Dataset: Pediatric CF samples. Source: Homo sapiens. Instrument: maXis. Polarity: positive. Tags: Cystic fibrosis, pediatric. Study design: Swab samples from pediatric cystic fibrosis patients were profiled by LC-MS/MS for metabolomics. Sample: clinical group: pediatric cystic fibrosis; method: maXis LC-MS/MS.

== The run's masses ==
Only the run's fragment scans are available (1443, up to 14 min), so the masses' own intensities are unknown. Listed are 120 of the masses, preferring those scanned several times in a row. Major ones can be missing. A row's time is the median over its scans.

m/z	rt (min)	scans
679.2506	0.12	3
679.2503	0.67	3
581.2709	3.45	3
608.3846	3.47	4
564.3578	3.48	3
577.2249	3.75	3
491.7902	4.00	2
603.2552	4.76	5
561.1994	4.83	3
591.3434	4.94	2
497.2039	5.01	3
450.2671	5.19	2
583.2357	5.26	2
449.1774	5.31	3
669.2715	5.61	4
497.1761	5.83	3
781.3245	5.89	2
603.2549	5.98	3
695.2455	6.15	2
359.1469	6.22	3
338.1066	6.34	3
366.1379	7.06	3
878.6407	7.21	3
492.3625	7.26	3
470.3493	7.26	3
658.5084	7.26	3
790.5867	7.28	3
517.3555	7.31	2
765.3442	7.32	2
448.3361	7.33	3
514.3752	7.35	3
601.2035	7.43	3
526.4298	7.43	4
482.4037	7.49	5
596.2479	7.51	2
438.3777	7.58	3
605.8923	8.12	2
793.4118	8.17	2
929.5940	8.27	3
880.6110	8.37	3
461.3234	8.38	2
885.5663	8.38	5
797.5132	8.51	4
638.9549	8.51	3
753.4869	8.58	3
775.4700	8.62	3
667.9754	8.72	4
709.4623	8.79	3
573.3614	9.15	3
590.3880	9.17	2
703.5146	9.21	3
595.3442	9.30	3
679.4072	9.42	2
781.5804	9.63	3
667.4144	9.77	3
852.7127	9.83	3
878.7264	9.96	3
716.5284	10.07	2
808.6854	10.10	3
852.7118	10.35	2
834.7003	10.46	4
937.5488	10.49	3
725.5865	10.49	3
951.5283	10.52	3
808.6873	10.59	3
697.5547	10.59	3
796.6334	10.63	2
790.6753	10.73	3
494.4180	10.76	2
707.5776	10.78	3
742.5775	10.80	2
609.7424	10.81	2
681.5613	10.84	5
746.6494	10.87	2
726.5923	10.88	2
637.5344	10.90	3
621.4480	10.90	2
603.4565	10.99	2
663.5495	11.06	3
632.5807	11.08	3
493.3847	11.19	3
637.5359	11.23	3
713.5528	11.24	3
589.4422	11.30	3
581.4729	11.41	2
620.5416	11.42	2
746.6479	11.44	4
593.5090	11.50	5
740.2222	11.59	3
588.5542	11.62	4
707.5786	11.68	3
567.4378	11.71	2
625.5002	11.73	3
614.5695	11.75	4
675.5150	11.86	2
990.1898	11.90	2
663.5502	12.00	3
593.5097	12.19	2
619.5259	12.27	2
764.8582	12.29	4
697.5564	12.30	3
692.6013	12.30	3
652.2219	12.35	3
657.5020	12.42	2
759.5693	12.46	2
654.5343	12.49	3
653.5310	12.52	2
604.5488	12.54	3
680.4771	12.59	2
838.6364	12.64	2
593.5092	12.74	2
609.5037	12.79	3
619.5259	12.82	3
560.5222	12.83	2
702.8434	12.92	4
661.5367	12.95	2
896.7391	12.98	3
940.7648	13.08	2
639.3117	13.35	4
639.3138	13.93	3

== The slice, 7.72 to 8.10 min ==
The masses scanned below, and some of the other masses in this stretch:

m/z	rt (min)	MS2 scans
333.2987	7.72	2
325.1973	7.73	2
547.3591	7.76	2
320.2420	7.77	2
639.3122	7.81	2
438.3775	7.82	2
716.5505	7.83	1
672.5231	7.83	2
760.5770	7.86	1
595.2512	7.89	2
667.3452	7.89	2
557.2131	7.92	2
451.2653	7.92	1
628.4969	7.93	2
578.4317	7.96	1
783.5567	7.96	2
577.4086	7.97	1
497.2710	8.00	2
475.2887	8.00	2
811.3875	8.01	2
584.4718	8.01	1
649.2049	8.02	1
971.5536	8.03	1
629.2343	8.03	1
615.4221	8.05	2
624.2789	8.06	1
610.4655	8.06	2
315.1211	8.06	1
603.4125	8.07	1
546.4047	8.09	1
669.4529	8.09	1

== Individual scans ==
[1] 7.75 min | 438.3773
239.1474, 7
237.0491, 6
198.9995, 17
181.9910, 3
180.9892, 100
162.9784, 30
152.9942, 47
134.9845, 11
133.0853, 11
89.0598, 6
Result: Likely formula C23H48O6 ([M+NH4]+, ion C23H52NO6+). Much of the strong signal is not assigned to this ion.

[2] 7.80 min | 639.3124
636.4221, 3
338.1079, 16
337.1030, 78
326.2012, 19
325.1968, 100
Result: Ranked ion formulas (unconfirmed): C34H48NaO10+, score 0.30.

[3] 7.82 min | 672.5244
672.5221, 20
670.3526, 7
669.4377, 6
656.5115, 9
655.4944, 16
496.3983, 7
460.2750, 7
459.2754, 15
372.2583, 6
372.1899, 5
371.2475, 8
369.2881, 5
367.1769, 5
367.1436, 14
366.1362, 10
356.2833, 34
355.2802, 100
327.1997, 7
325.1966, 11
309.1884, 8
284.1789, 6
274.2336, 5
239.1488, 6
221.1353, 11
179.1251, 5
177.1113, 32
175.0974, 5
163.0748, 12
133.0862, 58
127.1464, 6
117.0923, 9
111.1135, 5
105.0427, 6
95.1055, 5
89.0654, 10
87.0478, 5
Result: Tentative composition C34H74NO11+. A better scan would help confirm this.

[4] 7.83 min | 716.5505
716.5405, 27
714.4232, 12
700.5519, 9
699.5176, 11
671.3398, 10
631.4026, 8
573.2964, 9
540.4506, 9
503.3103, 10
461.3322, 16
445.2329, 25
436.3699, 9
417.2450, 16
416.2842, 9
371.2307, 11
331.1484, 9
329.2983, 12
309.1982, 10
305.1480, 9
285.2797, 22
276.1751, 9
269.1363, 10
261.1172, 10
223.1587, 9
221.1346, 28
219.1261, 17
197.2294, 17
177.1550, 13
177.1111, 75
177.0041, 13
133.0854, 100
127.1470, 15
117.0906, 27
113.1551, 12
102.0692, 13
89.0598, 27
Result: Likely formula C36H74O12 ([M+NH4]+, ion C36H78NO12+). Confidence 0.74.
Peak formulas, by exact mass: m/z 371.2307 C19H33NO6+• | m/z 276.1751 C20H22N+ | m/z 269.1363 C14H21O5+ | m/z 177.1111 C8H17O4+ | m/z 133.0854 C6H13O3+ | m/z 127.1470 C9H19+ | m/z 117.0906 C6H13O2+ | m/z 89.0598 C4H9O2+
Structure candidates for C36H74O12 [M+NH4]+, most likely first: 18% CCCCCCCCCCCCCCOCCOCCOCCOCCOCCOCCOCCOCCOCCOCCOCCO | 82% other

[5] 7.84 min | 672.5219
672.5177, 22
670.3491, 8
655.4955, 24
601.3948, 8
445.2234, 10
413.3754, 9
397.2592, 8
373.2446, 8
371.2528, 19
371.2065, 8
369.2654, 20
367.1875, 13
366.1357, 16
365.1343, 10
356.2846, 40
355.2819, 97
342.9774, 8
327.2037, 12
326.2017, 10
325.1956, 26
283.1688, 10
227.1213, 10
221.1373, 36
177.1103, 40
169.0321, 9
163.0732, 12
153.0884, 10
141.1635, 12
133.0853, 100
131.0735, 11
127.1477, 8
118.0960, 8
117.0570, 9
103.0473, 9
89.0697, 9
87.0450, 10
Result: Tentative composition C34H74NO11+. A better scan would help confirm this. Confidence 0.73.
Peak formulas, by exact mass: m/z 672.5177 C34H74NO11+ (precursor) | m/z 655.4955 C34H71O11+ | m/z 369.2654 C24H35NO2+• | m/z 355.2819 C21H39O4+ | m/z 327.2037 C17H29NO5+• | m/z 283.1688 C19H23O2+ | m/z 221.1373 C10H21O5+ | m/z 141.1635 C10H21+ | m/z 133.0853 C6H13O3+ | m/z 127.1477 C9H19+
Structure candidates for C34H70O11 [M+NH4]+, most likely first: 11% CCCCCCCCCCCCCCOCCOCCOCCOCCOCCOCCOCCOCCOCCOCCO | 5% CCCCCCCCOCCOCCOCCOCCOCCOCCOCCOCCOCCOCCOCCCCCC | 4% CCCCCCCOCCOCCOCCOCCOCCOCCOCCOCCOCCOCCOCCCCCCC | 3% CCCCCCCCCCCCOCCOCCOCCOCCOCCOCCOCCOCCOCCOCCOCC | 3% CCCCCCCCCCOCCOCCOCCOCCOCCOCCOCCOCCOCCOCCOCCCC | 74% other

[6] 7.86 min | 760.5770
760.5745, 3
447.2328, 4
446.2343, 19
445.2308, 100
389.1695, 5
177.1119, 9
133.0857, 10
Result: Tentative composition C38H82NO13+. Much of the strong signal is not assigned to this ion.

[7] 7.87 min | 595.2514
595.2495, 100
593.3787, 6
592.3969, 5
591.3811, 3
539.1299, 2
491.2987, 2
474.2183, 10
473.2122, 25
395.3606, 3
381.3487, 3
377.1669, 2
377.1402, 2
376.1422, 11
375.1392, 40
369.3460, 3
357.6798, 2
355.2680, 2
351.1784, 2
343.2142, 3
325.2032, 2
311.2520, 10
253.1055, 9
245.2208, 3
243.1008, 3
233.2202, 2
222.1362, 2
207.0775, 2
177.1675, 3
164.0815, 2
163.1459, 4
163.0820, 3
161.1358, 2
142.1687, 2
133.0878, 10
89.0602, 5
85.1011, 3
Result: Tentative composition C31H40NaO10+. A better scan would help confirm this. Confidence 0.78.
Peak formulas, by exact mass: m/z 595.2495 C31H40NaO10+ (precursor) | m/z 473.2122 C24H34NaO8+ | m/z 377.1402 C14H26NaO10+ | m/z 375.1392 C18H24NaO7+ | m/z 253.1055 C13H17O5+ | m/z 243.1008 C15H15O3+ | m/z 207.0775 C13H12NaO+ | m/z 89.0602 C4H9O2+ | m/z 85.1011 C6H13+

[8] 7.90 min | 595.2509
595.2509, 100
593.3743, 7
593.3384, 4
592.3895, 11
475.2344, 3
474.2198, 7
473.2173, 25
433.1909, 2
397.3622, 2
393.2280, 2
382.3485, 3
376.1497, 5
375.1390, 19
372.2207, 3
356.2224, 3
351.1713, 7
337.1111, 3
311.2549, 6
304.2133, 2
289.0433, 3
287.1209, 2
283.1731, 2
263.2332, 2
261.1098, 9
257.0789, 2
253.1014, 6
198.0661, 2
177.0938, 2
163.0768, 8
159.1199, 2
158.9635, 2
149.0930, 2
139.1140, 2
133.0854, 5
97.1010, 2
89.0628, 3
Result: Tentative composition C31H40NaO10+. A better scan would help confirm this. Confidence 0.82.
Peak formulas, by exact mass: m/z 595.2509 C31H40NaO10+ (precursor) | m/z 473.2173 C26H33O8+ | m/z 393.2280 C22H33O6+ | m/z 375.1390 C18H24NaO7+ | m/z 351.1713 C24H24NaO+ | m/z 283.1731 C12H27O7+ | m/z 263.2332 C16H32NaO+ | m/z 261.1098 C13H18NaO4+ | m/z 253.1014 C20H13+ | m/z 149.0930 C8H14NaO+ | m/z 133.0854 C6H13O3+ | m/z 97.1010 C7H13+

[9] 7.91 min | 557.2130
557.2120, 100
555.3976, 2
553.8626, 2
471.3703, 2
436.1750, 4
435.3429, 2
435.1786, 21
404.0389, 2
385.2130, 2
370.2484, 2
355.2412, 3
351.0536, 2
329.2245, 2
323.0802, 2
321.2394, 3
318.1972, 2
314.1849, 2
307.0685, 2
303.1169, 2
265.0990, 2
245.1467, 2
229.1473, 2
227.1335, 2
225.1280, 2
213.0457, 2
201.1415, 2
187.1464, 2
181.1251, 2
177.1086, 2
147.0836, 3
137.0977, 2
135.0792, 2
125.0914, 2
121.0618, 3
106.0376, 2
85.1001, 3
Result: Tentative composition C31H34NaO8+. Confidence 0.80.
Peak formulas, by exact mass: m/z 557.2120 C31H34NaO8+ (precursor) | m/z 355.2412 C27H31+ | m/z 303.1169 C24H15+ | m/z 135.0792 C9H11O+ | m/z 121.0618 C6H10NaO+ | m/z 85.1001 C6H13+

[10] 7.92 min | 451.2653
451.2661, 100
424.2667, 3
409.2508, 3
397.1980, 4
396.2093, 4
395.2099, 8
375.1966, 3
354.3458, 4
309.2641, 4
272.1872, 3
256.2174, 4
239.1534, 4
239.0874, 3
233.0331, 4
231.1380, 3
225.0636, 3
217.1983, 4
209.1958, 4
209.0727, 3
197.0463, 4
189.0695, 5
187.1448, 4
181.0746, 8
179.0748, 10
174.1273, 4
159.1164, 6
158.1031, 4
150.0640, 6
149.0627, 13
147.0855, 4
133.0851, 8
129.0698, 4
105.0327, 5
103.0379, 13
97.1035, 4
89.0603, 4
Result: By mass alone: 174.1273 C12H16N+, 159.1164 C12H15+, 129.0698 C10H9+, 103.0379 C4H7O3+, 89.0603 C4H9O2+. Commonly read as 89.0603 (polyethylene glycol unit), though other structures fit.

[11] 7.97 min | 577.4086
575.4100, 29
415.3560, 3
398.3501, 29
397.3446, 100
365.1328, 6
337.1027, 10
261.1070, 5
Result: Tentative composition C34H57O7+. A better scan would help confirm this. Confidence 0.70.
Peak formulas, by exact mass: m/z 397.3446 C28H45O+
Structure candidates for C34H56O7 [M+H]+, most likely first: 11% CC(C)C(C)CCC(C)C1CCC2C3CC=C4CC(OC5OC(CO)C(O)C(O)C5O)CCC4(C)C3C(=O)CC12C | 7% CC1CCC2(CC3CC4C5CCC6CC(OC7OC(CO)C(O)C(O)C7O)CCC6(C)C5CCC4(C)C3C2C)OC1 | 82% other

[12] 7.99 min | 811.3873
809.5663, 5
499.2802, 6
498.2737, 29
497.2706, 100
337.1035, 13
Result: Likely formula C42H60O14 ([M+Na]+, ion C42H60NaO14+). Confidence 0.77.
Peak formulas, by exact mass: m/z 337.1035 C18H18NaO5+

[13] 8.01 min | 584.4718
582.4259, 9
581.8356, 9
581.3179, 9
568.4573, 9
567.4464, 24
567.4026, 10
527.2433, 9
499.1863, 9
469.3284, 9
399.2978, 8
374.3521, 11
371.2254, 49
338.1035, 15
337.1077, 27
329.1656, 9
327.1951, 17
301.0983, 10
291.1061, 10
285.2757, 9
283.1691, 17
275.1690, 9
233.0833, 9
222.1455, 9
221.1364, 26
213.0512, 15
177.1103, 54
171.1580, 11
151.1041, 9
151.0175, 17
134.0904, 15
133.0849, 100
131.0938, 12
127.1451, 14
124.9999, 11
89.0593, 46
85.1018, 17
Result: Tentatively CCCCCCCCCCCCCCOCCOCCOCCOCCOCCOCCOCCOCCO or a related isomer (C30H62O9, [M+NH4]+).

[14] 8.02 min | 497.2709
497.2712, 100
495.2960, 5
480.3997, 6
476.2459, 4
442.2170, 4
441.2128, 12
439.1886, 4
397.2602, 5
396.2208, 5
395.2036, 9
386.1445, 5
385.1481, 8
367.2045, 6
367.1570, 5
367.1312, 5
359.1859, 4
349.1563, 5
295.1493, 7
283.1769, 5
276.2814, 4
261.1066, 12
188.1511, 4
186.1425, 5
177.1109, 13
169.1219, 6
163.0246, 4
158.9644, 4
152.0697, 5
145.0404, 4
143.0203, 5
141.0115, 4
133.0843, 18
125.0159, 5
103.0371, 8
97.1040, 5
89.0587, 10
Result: Ion formula C24H42NaO9+; adduct and structure open. Another ion of the same compound would help confirm this.

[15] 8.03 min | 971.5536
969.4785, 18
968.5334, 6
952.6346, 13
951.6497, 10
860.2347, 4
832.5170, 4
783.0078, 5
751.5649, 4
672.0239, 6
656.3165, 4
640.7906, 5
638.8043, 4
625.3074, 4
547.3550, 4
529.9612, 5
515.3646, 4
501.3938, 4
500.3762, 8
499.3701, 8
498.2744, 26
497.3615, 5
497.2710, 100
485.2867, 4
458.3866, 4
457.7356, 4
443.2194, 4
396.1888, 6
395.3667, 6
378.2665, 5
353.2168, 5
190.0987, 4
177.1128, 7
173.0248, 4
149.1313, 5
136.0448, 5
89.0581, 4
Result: Likely formula C24H42O9 ([2M+Na]+, ion C48H84NaO18+). Another ion of the same compound would help confirm this. Confidence 0.89.
Peak formulas, by exact mass: m/z 751.5649 C42H80NaO9+ | m/z 625.3074 C28H49O15+ | m/z 501.3938 C32H53O4+ | m/z 497.3615 C32H49O4+ | m/z 395.3667 C29H47+ | m/z 353.2168 C16H33O8+ | m/z 149.1313 C11H17+

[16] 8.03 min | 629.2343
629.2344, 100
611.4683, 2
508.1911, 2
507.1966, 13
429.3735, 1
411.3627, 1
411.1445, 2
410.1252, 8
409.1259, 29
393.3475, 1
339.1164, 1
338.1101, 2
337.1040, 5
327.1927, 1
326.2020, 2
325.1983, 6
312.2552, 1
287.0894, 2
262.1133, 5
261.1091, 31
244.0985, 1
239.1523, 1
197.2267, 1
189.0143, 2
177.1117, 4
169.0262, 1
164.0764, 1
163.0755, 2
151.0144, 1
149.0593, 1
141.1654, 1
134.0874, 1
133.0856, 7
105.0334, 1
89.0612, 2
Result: Tentative composition C34H38NaO10+. Confidence 0.65.
Peak formulas, by exact mass: m/z 629.2344 C34H38NaO10+ (precursor) | m/z 507.1966 C27H32NaO8+ | m/z 411.1445 C23H23O7+ | m/z 339.1164 C27H15+ | m/z 337.1040 C18H18NaO5+ | m/z 261.1091 C13H18NaO4+ | m/z 189.0143 C8H6NaO4+ | m/z 163.0755 C10H11O2+ | m/z 149.0593 C9H9O2+

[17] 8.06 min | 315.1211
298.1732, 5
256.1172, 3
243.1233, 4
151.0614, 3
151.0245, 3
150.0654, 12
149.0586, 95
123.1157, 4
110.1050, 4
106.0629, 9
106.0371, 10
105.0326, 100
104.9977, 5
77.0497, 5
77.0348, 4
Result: [M+H]+ of C18H18O5; probably Diethylene glycol dibenzoate, O=C(OCCOCCOC(=O)c1ccccc1)c1ccccc1 or a near isomer. Confidence 0.85.
Peak formulas, by exact mass: m/z 149.0586 C9H9O2+ | m/z 105.0326 C7H5O+
Structure candidates for C18H18O5 [M+H]+, most likely first: 48% Diethylene glycol dibenzoate, O=C(OCCOCCOC(=O)c1ccccc1)c1ccccc1 | 52% other

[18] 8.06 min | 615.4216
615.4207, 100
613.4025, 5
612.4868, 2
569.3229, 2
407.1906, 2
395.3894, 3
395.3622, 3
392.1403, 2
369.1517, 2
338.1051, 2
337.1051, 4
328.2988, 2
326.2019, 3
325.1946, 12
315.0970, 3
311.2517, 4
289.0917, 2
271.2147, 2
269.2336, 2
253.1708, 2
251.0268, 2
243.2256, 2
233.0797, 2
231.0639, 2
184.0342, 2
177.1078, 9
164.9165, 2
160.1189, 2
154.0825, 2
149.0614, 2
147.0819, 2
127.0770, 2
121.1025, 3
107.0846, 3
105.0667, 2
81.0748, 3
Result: Tentative composition C35H60NaO7+. A better scan would help confirm this.

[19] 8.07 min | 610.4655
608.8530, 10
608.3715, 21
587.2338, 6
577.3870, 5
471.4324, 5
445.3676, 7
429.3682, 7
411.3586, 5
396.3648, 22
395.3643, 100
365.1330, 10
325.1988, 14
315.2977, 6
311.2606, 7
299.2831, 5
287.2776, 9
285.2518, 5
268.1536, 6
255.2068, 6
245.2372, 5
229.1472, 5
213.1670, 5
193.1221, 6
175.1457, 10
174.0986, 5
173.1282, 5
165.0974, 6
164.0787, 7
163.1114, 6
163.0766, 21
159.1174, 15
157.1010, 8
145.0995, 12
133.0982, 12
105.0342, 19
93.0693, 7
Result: Likely formula C35H60O7 ([M+NH4]+, ion C35H64NO7+).

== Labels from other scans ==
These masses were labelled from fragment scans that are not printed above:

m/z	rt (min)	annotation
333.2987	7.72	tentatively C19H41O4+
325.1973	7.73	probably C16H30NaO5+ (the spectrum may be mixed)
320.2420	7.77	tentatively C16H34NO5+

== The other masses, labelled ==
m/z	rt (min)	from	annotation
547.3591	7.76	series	probably an ethoxylated polymer, in a series 44.026 Da apart in neutral mass
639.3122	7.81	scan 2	unknown
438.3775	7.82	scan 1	probably C23H48O6 [M+NH4]+ (the spectrum may be mixed)
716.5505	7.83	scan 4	probably C36H74O12 [M+NH4]+
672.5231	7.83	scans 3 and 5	tentatively C34H74NO11+
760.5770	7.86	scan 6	tentatively C38H82NO13+ (the spectrum may be mixed)
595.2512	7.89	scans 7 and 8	tentatively C31H40NaO10+
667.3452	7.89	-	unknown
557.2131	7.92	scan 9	tentatively C31H34NaO8+
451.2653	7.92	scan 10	unknown
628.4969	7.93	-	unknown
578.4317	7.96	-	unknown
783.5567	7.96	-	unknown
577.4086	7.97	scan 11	tentatively C34H57O7+
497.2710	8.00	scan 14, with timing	probably [M+Na]+ of the molecule that gives 971.5536 (C24H42O9)
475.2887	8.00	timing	probably [M+H]+ of the molecule that gives 971.5536 (C24H42O9)
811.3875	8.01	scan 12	probably C42H60O14 [M+Na]+
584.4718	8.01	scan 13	tentatively CCCCCCCCCCCCCCOCCOCCOCCOCCOCCOCCOCCOCCO or an isomer, C30H62O9 [M+NH4]+, usually a lab contaminant
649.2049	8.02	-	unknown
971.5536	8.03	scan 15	probably C24H42O9 [2M+Na]+
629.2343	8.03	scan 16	tentatively C34H38NaO10+
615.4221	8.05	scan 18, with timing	probably [M+Na]+ of the molecule that gives 610.4655 (C35H60O7)
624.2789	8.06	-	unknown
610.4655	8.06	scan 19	probably C35H60O7 [M+NH4]+
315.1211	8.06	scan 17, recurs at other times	likely Diethylene glycol dibenzoate or an isomer, C18H18O5 [M+H]+, usually a lab contaminant (perhaps background, or a peak's tail)
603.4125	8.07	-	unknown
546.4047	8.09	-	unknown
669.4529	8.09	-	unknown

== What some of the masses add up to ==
- At 8.03 min, 3 masses probably come from one molecule, C24H42O9: 971.5536 [2M+Na]+, 475.2887 [M+H]+ and 497.2710 [M+Na]+.
- At 8.06 min, 2 masses probably come from one molecule, C35H60O7: 610.4655 [M+NH4]+ and 615.4221 [M+Na]+.